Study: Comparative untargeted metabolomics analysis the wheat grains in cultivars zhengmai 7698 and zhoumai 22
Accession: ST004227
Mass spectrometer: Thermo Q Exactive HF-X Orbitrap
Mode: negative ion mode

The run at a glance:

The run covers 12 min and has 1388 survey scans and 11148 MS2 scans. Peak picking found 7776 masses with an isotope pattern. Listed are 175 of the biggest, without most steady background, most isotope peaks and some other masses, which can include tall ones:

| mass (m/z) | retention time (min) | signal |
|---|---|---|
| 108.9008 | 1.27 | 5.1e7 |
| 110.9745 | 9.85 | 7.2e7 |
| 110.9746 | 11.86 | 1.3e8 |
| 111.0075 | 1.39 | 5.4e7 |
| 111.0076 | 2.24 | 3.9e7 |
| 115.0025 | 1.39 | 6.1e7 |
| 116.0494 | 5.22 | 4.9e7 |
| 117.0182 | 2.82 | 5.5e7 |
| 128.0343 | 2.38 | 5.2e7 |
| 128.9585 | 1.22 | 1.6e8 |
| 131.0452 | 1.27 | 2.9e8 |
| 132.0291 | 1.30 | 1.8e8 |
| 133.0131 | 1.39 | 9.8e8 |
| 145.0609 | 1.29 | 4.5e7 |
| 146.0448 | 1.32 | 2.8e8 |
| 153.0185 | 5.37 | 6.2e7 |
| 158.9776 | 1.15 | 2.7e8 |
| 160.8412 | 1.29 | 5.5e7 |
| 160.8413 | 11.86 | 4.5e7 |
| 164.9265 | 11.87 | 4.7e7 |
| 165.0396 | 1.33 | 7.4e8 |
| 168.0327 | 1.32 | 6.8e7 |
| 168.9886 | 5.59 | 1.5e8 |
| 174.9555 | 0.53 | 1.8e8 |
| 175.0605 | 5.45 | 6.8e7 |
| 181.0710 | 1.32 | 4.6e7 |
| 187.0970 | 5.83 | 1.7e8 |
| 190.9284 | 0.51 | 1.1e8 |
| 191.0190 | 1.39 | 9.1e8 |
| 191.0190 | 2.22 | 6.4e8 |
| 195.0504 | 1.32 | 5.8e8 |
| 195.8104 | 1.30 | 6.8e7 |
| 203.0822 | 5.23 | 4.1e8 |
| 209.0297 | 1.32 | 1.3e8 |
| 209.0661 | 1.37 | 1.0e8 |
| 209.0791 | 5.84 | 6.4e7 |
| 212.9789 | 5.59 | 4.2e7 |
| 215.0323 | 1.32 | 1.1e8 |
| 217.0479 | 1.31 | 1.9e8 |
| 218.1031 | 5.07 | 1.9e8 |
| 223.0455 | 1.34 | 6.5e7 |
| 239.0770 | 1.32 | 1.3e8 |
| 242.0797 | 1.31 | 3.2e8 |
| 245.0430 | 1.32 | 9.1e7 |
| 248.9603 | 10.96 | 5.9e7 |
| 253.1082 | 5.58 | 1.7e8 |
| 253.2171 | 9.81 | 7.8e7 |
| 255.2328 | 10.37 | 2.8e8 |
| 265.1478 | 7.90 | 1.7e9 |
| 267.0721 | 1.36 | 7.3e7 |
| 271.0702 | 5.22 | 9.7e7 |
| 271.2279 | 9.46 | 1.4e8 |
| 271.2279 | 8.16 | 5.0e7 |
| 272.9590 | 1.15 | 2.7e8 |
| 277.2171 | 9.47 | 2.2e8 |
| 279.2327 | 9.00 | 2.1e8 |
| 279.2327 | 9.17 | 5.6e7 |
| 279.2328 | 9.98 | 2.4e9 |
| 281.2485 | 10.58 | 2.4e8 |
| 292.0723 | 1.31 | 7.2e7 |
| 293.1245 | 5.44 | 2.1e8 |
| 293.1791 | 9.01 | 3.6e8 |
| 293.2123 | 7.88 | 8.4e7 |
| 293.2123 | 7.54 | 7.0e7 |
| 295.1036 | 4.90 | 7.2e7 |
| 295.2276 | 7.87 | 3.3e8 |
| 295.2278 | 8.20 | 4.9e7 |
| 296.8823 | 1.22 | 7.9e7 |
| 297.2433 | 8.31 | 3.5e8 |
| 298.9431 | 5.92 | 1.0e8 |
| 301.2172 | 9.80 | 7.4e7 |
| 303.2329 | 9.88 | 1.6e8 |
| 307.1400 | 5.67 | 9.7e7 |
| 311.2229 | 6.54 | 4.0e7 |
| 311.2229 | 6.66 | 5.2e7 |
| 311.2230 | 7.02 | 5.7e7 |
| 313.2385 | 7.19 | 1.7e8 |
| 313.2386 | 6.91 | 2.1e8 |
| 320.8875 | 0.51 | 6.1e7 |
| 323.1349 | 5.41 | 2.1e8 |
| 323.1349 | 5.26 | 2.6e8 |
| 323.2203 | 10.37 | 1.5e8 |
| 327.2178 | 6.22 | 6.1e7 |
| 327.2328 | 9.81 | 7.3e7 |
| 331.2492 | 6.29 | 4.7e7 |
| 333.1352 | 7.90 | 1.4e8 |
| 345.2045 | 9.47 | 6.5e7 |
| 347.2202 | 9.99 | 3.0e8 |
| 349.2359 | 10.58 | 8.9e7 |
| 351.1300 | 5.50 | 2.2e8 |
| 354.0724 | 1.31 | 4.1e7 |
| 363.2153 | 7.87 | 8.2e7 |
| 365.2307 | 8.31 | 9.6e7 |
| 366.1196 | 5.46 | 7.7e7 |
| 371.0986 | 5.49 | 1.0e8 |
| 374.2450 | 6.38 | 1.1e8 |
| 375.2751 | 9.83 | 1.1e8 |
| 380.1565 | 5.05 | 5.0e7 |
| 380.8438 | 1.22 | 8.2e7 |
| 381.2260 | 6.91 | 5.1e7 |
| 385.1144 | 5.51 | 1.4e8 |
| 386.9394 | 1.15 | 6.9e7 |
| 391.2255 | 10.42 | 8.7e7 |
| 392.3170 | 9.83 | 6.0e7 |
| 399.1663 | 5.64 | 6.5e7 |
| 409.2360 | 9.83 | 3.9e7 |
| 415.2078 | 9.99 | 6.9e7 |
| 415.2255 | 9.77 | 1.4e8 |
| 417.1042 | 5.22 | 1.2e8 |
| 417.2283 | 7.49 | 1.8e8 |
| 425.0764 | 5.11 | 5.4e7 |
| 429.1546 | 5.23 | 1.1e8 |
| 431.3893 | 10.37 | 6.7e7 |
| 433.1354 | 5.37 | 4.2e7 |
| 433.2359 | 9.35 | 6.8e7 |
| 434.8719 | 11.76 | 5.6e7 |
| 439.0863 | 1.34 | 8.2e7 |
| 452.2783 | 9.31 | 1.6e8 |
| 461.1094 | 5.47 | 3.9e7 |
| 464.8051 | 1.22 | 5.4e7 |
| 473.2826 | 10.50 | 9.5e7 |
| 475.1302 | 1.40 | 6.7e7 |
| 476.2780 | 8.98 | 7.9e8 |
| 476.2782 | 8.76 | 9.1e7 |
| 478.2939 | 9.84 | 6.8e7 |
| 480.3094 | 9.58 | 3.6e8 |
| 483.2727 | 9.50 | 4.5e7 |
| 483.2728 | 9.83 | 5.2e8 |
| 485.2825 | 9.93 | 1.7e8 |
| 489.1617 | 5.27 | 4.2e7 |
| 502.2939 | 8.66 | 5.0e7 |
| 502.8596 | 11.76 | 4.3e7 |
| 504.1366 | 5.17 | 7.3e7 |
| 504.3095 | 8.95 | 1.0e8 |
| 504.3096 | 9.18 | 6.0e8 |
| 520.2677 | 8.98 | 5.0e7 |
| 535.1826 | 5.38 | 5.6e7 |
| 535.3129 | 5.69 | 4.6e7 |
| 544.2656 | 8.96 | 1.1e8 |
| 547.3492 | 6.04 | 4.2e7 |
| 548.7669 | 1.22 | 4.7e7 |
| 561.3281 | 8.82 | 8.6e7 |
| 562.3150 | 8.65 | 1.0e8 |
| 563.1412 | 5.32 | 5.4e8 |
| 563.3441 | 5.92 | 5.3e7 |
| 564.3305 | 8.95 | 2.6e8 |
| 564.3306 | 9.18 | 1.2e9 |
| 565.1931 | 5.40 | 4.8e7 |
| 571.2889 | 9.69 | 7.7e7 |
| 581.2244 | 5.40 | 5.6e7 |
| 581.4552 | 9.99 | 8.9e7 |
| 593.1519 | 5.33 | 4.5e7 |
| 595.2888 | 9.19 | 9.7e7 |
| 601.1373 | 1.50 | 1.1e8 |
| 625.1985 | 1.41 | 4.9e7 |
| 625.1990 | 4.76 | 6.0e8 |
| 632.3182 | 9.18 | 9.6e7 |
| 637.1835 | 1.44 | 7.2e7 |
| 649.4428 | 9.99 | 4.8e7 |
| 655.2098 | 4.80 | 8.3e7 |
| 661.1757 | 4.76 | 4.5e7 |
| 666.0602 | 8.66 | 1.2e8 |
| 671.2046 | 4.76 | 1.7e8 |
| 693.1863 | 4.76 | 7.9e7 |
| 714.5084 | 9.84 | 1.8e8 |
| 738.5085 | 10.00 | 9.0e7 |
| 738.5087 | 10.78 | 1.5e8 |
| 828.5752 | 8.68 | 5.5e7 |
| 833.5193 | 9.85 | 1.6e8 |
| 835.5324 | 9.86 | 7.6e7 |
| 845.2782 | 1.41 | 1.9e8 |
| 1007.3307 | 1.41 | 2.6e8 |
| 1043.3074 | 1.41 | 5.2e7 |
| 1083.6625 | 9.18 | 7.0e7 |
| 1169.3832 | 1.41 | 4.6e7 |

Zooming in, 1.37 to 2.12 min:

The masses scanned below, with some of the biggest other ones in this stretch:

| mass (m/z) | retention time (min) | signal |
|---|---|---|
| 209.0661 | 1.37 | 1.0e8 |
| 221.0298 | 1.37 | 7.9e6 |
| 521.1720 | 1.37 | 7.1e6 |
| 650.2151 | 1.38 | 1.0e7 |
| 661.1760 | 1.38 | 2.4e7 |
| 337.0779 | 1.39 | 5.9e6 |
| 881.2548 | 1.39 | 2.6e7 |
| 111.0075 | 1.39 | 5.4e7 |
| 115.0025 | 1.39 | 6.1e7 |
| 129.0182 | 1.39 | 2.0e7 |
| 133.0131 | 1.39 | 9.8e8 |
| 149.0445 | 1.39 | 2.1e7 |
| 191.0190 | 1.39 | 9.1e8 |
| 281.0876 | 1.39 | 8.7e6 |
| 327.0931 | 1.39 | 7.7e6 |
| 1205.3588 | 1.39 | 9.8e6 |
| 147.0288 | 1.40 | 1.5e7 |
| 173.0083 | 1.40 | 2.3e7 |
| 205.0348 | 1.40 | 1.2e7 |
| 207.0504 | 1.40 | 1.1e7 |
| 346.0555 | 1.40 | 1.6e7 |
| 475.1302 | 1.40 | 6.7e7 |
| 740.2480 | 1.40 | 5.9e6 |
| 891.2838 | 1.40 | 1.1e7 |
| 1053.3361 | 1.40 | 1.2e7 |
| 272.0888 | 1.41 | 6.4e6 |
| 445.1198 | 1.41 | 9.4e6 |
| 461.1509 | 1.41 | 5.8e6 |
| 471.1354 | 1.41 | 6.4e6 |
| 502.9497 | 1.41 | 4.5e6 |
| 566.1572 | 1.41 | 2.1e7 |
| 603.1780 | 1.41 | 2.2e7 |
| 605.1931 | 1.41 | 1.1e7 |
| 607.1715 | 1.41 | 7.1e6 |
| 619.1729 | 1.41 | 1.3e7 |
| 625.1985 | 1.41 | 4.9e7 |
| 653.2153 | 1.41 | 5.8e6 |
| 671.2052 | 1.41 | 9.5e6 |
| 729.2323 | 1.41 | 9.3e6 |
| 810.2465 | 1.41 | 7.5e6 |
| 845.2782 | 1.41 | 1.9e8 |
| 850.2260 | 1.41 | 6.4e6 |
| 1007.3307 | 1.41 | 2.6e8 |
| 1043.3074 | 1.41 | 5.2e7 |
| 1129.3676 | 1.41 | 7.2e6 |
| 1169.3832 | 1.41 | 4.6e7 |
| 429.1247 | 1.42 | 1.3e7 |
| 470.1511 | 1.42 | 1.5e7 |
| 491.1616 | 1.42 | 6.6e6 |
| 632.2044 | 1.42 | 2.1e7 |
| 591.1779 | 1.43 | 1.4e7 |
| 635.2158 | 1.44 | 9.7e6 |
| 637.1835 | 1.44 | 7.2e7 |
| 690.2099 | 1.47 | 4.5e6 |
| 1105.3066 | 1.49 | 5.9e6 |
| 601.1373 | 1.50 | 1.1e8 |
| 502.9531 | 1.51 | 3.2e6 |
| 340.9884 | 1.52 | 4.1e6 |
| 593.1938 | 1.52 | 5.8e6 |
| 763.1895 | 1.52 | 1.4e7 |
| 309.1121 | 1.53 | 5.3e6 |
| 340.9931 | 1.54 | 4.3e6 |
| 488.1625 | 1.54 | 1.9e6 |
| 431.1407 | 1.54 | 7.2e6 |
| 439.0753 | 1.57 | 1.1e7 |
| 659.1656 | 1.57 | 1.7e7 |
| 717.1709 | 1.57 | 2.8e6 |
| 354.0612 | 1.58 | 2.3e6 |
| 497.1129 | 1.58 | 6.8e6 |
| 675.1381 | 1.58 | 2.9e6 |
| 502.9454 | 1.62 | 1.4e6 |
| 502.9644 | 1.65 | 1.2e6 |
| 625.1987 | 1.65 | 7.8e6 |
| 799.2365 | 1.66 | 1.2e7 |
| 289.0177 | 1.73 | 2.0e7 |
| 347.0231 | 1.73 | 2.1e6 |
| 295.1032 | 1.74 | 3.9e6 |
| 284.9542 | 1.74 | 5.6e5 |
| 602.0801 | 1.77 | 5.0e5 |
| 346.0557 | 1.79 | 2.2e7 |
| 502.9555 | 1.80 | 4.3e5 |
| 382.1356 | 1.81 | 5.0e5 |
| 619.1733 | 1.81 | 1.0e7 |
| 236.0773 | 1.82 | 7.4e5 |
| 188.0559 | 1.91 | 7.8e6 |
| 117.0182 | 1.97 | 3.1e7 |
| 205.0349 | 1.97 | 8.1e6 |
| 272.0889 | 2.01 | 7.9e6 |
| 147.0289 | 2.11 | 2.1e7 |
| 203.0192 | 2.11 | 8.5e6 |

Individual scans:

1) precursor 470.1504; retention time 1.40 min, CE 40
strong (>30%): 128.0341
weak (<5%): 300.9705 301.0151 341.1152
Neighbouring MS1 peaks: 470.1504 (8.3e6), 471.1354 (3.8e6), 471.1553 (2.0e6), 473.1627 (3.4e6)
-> Ion formula probably C17H28NO14-. This scan alone may not settle the call.
Peaks:
  128.0341 C5H6NO3-
Possible structures for C17H29NO14 [M-H]- (probability):
  0.17 Glycan 6-Sialylgalactose, CC(=O)NC1C(O)CC(OCC2OC(O)C(O)C(O)C2O)(C(=O)O)OC1C(O)C(O)CO
  0.04 NC(CCC(=O)OCC1OC(OC2C(CO)OC(O)C(O)C2O)C(O)C(O)C1O)C(=O)O
  0.03 NC(CCC(=O)OCC1OC(OC2(CO)OC(CO)C(O)C2O)C(O)C(O)C1O)C(=O)O
  0.76 none of these

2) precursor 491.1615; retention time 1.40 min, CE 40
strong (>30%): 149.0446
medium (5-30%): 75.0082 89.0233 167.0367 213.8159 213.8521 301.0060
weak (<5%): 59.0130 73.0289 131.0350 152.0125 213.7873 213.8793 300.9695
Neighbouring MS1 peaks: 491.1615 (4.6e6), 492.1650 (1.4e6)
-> Ion formula probably C17H31O16-. This scan alone may not settle the call.
Peaks:
  59.0130 C2H3O2-
  73.0289 C3H5O2-
  75.0082 C2H3O3-
  89.0233 C3H5O3-
  149.0446 C5H9O5-

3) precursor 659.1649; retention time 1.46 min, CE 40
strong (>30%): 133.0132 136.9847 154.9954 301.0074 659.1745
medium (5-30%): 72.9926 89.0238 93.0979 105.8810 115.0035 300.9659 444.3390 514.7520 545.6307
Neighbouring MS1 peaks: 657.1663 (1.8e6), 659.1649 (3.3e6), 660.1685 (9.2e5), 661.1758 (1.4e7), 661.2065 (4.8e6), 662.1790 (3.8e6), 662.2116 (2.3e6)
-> Unassigned.

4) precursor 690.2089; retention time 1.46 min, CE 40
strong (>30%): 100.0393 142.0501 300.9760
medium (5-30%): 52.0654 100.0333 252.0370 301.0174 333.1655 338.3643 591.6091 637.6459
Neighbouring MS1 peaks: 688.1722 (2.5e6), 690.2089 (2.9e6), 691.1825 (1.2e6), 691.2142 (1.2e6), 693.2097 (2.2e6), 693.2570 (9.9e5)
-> Not annotated.

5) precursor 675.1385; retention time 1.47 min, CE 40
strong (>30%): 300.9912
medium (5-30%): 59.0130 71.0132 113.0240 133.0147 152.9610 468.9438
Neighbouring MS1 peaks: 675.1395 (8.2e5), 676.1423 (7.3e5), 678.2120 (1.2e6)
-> No confident match or formula.

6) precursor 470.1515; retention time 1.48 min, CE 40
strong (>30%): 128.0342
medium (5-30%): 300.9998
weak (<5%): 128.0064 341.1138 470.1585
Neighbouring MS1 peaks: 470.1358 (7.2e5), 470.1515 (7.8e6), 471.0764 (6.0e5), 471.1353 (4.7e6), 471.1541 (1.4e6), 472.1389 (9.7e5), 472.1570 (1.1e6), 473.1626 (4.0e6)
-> Ion formula probably C17H28NO14-. This scan alone may not settle the call.
Peaks:
  128.0342 C5H6NO3-
Possible structures for C17H29NO14 [M-H]- (probability):
  0.11 NC(CCC(=O)OCC1OC(OC2C(CO)OC(O)C(O)C2O)C(O)C(O)C1O)C(=O)O
  0.07 NC(CCC(=O)OCC1OC(OC2(CO)OC(CO)C(O)C2O)C(O)C(O)C1O)C(=O)O
  0.03 NC(CCC(=O)OC1C(OC2C(CO)OC(O)C(O)C2O)OC(CO)C(O)C1O)C(=O)O
  0.03 NC(CCC(=O)OCC1(OC2OC(CO)C(O)C(O)C2O)OC(CO)C(O)C1O)C(=O)O
  0.76 none of these

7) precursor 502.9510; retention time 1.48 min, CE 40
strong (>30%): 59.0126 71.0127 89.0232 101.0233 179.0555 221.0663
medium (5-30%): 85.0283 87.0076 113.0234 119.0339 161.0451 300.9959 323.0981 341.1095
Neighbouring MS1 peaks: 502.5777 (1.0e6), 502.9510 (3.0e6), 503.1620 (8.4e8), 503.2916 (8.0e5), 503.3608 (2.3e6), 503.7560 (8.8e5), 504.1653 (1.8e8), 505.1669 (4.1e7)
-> Unassigned. The spectrum may be mixed.

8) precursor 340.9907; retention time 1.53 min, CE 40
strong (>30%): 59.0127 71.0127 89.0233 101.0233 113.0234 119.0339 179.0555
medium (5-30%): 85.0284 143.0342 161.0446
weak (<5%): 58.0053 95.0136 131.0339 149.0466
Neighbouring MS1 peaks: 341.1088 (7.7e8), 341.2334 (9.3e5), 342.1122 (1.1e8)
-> No annotation. The spectrum may be mixed.

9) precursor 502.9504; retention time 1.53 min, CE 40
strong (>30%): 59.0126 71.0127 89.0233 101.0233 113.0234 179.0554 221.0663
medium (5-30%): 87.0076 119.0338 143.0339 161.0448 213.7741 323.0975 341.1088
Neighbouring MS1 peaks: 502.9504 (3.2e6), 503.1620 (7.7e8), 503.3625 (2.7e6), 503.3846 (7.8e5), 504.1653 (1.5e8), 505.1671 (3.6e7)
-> Unknown. The spectrum may be mixed.

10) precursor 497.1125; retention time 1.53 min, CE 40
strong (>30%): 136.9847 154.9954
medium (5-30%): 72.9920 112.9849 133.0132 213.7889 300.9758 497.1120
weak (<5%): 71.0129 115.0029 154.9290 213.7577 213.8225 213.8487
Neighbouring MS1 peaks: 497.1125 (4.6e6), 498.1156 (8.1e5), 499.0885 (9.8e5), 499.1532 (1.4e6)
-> Ion formula probably C16H26NaO16-. Another ion of the same compound would help confirm this.
Peaks:
  72.9920 C2HO3-
  112.9849 C2H2NaO4-
  115.0029 C4H3O4-
  133.0132 C4H5O5-
  136.9847 C4H2NaO4-
  154.9954 C4H4NaO5-
  497.1120 precursor

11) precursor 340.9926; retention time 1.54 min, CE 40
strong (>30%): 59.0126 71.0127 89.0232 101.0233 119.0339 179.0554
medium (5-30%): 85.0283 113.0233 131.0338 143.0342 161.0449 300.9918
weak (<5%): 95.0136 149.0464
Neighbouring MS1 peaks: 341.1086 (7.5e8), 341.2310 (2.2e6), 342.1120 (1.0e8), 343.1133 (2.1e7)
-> No confident match or formula. The spectrum may be mixed.

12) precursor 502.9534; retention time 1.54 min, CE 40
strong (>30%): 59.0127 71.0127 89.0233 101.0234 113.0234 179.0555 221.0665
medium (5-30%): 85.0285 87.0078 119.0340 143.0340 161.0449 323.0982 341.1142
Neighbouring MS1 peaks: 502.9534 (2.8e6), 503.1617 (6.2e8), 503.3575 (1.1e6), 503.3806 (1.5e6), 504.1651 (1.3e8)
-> Not annotated. The spectrum may be mixed.

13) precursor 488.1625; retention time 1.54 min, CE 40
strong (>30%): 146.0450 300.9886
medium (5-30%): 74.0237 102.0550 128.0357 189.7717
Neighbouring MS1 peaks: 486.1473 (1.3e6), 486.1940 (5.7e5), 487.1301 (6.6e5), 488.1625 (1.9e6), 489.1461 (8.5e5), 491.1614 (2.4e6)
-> Ion formula probably C17H30NO15-. Another ion of the same compound would help confirm this.
Peaks:
  74.0237 C2H4NO2-
  102.0550 C4H8NO2-
  146.0450 C5H8NO4-

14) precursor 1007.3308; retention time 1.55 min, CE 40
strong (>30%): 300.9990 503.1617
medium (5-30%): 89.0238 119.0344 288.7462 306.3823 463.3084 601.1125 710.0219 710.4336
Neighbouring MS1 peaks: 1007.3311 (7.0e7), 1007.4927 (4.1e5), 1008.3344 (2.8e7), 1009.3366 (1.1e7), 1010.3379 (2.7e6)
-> The ion at 503.1617 would be the monomer if this is a proton-bound dimer.

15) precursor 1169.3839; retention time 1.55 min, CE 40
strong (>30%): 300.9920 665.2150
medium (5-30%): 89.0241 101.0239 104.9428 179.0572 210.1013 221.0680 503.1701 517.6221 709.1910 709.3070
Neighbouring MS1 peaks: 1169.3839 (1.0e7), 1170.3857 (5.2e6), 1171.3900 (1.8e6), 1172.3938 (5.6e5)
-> Unassigned.

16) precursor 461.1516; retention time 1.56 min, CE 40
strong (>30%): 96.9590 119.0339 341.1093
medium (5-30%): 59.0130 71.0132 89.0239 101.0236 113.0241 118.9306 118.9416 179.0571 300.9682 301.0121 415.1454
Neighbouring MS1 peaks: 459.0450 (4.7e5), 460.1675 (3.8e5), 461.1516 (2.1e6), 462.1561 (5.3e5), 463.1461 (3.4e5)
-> Ion formula probably C16H29O15-.
Peaks:
  59.0130 C2H3O2-
  71.0132 C3H3O2-
  89.0239 C3H5O3-
  101.0236 C4H5O3-
  113.0241 C5H5O3-
  119.0339 C4H7O4-

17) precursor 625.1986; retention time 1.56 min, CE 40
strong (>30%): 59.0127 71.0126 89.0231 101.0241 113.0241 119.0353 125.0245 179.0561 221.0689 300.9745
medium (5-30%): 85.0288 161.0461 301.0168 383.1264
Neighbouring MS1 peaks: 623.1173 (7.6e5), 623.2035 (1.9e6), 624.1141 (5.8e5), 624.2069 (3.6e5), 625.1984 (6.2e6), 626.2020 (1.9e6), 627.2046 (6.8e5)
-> Ion formula probably C25H37O18-. This scan alone may not settle the call.

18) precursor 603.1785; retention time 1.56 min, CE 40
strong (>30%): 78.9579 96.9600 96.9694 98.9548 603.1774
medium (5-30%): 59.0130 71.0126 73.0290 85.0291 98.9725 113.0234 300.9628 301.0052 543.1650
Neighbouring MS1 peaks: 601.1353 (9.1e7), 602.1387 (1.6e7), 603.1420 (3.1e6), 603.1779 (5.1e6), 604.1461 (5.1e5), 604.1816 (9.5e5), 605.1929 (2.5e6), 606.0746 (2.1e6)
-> No confident match or formula.

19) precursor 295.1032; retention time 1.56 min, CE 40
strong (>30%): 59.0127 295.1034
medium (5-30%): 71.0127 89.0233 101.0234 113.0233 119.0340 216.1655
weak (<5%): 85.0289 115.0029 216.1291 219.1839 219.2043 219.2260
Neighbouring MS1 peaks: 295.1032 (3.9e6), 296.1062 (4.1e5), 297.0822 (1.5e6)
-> Unknown.

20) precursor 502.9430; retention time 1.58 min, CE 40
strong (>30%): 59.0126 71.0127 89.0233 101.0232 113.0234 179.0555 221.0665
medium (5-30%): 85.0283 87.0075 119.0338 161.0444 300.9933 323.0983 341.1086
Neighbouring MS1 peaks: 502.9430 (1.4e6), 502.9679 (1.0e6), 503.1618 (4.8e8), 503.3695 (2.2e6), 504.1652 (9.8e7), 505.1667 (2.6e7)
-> No confident match or formula. The spectrum may be mixed.

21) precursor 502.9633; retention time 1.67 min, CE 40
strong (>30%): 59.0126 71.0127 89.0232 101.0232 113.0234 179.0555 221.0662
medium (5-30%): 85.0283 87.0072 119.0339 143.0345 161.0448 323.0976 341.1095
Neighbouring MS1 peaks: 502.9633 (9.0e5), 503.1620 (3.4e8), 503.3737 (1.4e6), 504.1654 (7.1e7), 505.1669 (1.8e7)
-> Not annotated. The spectrum may be mixed.

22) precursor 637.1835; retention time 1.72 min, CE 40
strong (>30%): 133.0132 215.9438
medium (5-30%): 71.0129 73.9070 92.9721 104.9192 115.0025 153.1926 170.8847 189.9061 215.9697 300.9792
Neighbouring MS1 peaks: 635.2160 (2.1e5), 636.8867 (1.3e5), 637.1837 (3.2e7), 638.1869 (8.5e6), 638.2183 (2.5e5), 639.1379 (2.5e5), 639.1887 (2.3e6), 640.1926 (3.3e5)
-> Ion formula probably C22H37O21-. Another ion of the same compound would help confirm this.
Peaks:
  71.0129 C3H3O2-
  115.0025 C4H3O4-
  133.0132 C4H5O5-

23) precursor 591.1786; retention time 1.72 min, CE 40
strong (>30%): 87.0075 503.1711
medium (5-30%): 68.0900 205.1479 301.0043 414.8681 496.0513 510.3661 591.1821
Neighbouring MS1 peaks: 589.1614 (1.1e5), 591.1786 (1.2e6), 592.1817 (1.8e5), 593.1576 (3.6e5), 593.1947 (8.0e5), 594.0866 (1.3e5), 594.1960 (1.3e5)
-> Ion formula probably C21H35O19-. This scan alone may not settle the call.

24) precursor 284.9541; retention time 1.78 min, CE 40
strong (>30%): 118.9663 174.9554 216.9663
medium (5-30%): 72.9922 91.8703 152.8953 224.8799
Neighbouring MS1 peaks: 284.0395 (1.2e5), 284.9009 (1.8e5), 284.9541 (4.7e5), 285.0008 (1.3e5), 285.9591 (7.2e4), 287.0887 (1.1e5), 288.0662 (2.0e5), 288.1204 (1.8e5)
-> Reads as inorganic or metal-containing ion.

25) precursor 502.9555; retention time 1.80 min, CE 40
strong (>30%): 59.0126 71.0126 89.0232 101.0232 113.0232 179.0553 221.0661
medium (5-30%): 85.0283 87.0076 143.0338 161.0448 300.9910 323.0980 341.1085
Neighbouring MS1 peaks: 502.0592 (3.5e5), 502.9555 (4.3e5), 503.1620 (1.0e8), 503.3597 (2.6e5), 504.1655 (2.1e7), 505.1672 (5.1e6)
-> No confident match or formula. The spectrum may be mixed.

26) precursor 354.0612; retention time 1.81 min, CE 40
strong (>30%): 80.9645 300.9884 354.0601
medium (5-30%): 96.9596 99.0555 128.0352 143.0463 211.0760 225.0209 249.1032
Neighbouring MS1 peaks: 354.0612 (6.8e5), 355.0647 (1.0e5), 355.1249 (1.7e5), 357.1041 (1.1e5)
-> Ion formula probably C10H16N3O9S-. This scan alone may not settle the call.

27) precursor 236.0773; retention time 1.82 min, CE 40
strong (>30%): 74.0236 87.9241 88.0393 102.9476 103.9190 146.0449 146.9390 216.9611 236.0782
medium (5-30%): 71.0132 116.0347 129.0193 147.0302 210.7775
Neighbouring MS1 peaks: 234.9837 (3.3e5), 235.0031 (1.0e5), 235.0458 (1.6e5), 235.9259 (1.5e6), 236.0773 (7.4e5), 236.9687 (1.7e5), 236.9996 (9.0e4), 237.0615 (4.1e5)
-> Ion formula C8H14NO7-; adduct and structure open. This scan alone may not settle the call. The spectrum may be mixed.

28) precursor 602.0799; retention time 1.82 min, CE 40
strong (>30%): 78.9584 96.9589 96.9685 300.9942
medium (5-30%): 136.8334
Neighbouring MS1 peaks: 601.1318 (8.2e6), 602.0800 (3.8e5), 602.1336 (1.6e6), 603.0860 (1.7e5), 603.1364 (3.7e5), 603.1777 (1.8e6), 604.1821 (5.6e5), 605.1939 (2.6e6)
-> Reads as inorganic or metal-containing ion. The spectrum may be mixed.

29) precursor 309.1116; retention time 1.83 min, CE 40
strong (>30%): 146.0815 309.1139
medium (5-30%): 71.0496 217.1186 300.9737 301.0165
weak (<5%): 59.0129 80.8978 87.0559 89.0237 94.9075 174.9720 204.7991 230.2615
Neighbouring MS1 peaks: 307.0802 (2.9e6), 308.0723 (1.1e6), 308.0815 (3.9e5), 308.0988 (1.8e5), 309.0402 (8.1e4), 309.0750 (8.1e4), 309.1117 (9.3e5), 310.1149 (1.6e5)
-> Tentative formulas, best first: C11H21N2O6S- 0.10.

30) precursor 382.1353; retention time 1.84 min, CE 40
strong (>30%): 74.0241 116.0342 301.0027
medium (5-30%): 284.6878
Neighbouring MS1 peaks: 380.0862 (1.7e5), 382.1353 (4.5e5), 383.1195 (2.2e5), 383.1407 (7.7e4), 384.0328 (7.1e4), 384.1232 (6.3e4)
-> Ion C14H24NO11-, likely [M-H]- of C14H25NO11; structure open.
Peaks:
  74.0241 C2H4NO2-
  116.0342 C4H6NO3-

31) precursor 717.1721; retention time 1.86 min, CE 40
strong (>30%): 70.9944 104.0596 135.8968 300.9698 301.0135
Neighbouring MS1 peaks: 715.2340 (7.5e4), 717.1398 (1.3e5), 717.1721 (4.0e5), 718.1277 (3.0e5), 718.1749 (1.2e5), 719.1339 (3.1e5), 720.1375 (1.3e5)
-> Ion formula probably C24H36F3O21-. Another ion of the same compound would help confirm this.

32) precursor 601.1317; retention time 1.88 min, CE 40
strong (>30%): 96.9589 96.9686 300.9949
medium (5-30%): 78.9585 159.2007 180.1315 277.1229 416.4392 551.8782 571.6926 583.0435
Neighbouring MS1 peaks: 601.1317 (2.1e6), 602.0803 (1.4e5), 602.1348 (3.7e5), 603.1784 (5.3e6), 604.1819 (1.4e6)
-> Reads as inorganic or metal-containing ion. This scan alone may not settle the call.

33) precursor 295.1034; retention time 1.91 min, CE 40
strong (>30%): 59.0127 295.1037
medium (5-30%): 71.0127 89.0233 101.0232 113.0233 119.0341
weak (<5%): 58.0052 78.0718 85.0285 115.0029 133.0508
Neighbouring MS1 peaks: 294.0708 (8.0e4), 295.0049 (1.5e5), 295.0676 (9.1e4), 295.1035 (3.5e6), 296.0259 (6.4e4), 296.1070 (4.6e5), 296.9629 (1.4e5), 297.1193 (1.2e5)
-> Unknown.

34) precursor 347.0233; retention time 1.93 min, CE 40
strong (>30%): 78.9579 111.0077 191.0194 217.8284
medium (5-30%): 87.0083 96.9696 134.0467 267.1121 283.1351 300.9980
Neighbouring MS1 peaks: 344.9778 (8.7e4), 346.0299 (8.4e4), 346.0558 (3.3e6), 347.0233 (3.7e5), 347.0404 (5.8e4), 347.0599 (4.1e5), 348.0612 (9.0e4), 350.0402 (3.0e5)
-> Likely magnesium adduct ion: MgC8H16O11Cl-. The spectrum may be mixed.

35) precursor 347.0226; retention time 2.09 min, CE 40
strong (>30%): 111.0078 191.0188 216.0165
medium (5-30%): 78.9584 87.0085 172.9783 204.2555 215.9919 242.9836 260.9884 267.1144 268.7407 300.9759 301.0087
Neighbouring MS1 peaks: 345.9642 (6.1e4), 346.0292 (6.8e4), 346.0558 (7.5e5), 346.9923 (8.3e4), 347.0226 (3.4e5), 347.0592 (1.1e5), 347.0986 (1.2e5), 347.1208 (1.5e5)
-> Not annotated. The spectrum may be mixed.

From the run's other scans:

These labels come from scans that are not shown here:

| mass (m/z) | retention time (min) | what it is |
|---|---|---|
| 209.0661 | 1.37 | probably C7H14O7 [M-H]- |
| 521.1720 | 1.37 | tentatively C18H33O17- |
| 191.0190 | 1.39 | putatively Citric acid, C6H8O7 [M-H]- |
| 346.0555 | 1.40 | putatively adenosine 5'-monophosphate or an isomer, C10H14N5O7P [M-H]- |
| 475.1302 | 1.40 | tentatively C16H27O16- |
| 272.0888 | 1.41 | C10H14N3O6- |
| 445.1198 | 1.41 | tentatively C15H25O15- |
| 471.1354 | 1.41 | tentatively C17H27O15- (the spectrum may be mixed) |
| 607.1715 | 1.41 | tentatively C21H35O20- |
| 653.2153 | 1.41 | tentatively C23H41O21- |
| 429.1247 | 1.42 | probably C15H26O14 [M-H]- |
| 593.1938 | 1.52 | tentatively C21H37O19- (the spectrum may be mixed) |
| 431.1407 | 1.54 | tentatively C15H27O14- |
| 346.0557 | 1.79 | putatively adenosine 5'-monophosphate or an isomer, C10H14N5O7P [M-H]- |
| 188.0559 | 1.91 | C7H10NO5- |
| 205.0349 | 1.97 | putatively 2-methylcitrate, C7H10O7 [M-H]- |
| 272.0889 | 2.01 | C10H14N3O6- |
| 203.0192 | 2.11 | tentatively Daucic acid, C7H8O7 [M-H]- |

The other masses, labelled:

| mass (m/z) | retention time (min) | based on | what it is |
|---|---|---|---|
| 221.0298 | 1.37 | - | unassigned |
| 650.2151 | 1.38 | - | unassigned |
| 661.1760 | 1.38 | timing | probably [M+Cl]- of the molecule that gives 625.1985 (tentatively C25H38O18) |
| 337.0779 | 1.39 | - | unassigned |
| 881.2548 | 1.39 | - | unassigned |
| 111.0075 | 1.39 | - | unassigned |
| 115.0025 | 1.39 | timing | probably an in-source fragment of the molecule that gives 637.1835 (tentatively C22H37O21-) |
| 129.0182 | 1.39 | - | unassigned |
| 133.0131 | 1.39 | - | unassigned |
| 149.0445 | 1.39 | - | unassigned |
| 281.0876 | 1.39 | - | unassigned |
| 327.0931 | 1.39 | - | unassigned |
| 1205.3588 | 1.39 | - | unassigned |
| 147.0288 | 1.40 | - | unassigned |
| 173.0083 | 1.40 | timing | probably [M-H-H2O]- of the molecule that gives 191.0190 (putatively Citric acid) |
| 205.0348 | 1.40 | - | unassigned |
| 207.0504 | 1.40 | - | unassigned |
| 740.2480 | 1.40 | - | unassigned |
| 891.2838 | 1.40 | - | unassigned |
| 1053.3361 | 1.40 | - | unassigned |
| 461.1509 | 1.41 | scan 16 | tentatively C16H29O15- |
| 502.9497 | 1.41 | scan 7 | unassigned |
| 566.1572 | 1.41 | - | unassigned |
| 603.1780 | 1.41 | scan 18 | unassigned |
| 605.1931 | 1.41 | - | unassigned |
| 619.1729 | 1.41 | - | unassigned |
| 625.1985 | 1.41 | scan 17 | tentatively C25H37O18-, which with 671.2052 and 661.1760 fits [M-H]- of C25H38O18 |
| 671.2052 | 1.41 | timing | probably [M+HCOO]- of the molecule that gives 625.1985 (tentatively C25H38O18) |
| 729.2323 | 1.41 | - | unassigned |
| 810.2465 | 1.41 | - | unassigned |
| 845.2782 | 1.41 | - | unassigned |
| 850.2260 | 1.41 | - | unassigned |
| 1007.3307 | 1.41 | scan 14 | unassigned |
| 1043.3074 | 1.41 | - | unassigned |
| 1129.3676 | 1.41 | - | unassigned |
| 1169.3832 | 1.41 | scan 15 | unassigned |
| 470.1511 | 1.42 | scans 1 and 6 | tentatively C17H28NO14- |
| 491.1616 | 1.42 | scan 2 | tentatively C17H31O16- |
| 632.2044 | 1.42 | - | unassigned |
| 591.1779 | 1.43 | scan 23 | tentatively C21H35O19- |
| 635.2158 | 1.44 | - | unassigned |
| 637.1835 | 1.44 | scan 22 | tentatively C22H37O21- |
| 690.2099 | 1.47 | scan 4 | unassigned |
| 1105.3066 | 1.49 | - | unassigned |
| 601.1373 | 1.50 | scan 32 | probably an inorganic or metal-containing ion |
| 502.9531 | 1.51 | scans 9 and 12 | unassigned |
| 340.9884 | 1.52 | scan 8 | unassigned |
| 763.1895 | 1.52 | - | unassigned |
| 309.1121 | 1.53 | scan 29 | unassigned |
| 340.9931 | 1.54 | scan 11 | unassigned |
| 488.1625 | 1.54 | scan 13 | tentatively C17H30NO15- |
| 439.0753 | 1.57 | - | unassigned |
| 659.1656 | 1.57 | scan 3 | unassigned |
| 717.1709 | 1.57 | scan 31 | tentatively C24H36F3O21- |
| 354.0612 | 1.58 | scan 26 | tentatively C10H16N3O9S- |
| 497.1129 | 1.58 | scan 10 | tentatively C16H26NaO16- |
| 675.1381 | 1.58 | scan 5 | unassigned |
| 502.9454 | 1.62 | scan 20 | unassigned |
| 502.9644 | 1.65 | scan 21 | unassigned |
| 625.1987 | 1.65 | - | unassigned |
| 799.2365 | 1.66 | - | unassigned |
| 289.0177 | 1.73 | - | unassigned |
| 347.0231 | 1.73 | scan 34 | probably a magnesium adduct ion |
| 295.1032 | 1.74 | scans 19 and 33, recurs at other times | unassigned (perhaps background, or a peak's tail) |
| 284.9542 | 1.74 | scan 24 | probably an inorganic or metal-containing ion |
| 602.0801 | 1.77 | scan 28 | probably an inorganic or metal-containing ion |
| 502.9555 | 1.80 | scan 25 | unassigned |
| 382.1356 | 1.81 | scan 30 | probably C14H25NO11 [M-H]- |
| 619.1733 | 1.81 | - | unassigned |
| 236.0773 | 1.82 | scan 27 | probably C8H14NO7- (the spectrum may be mixed) |
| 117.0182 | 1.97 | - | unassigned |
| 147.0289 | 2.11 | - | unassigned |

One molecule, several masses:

- At 1.39 min, 2 masses probably come from one molecule, putatively Citric acid (C6H8O7): 191.0190 [M-H]- and 173.0083 [M-H-H2O]-.
- At 1.41 min, 3 masses probably come from one molecule, C25H38O18: 625.1985 [M-H]-, 671.2052 [M+HCOO]- and 661.1760 [M+Cl]-.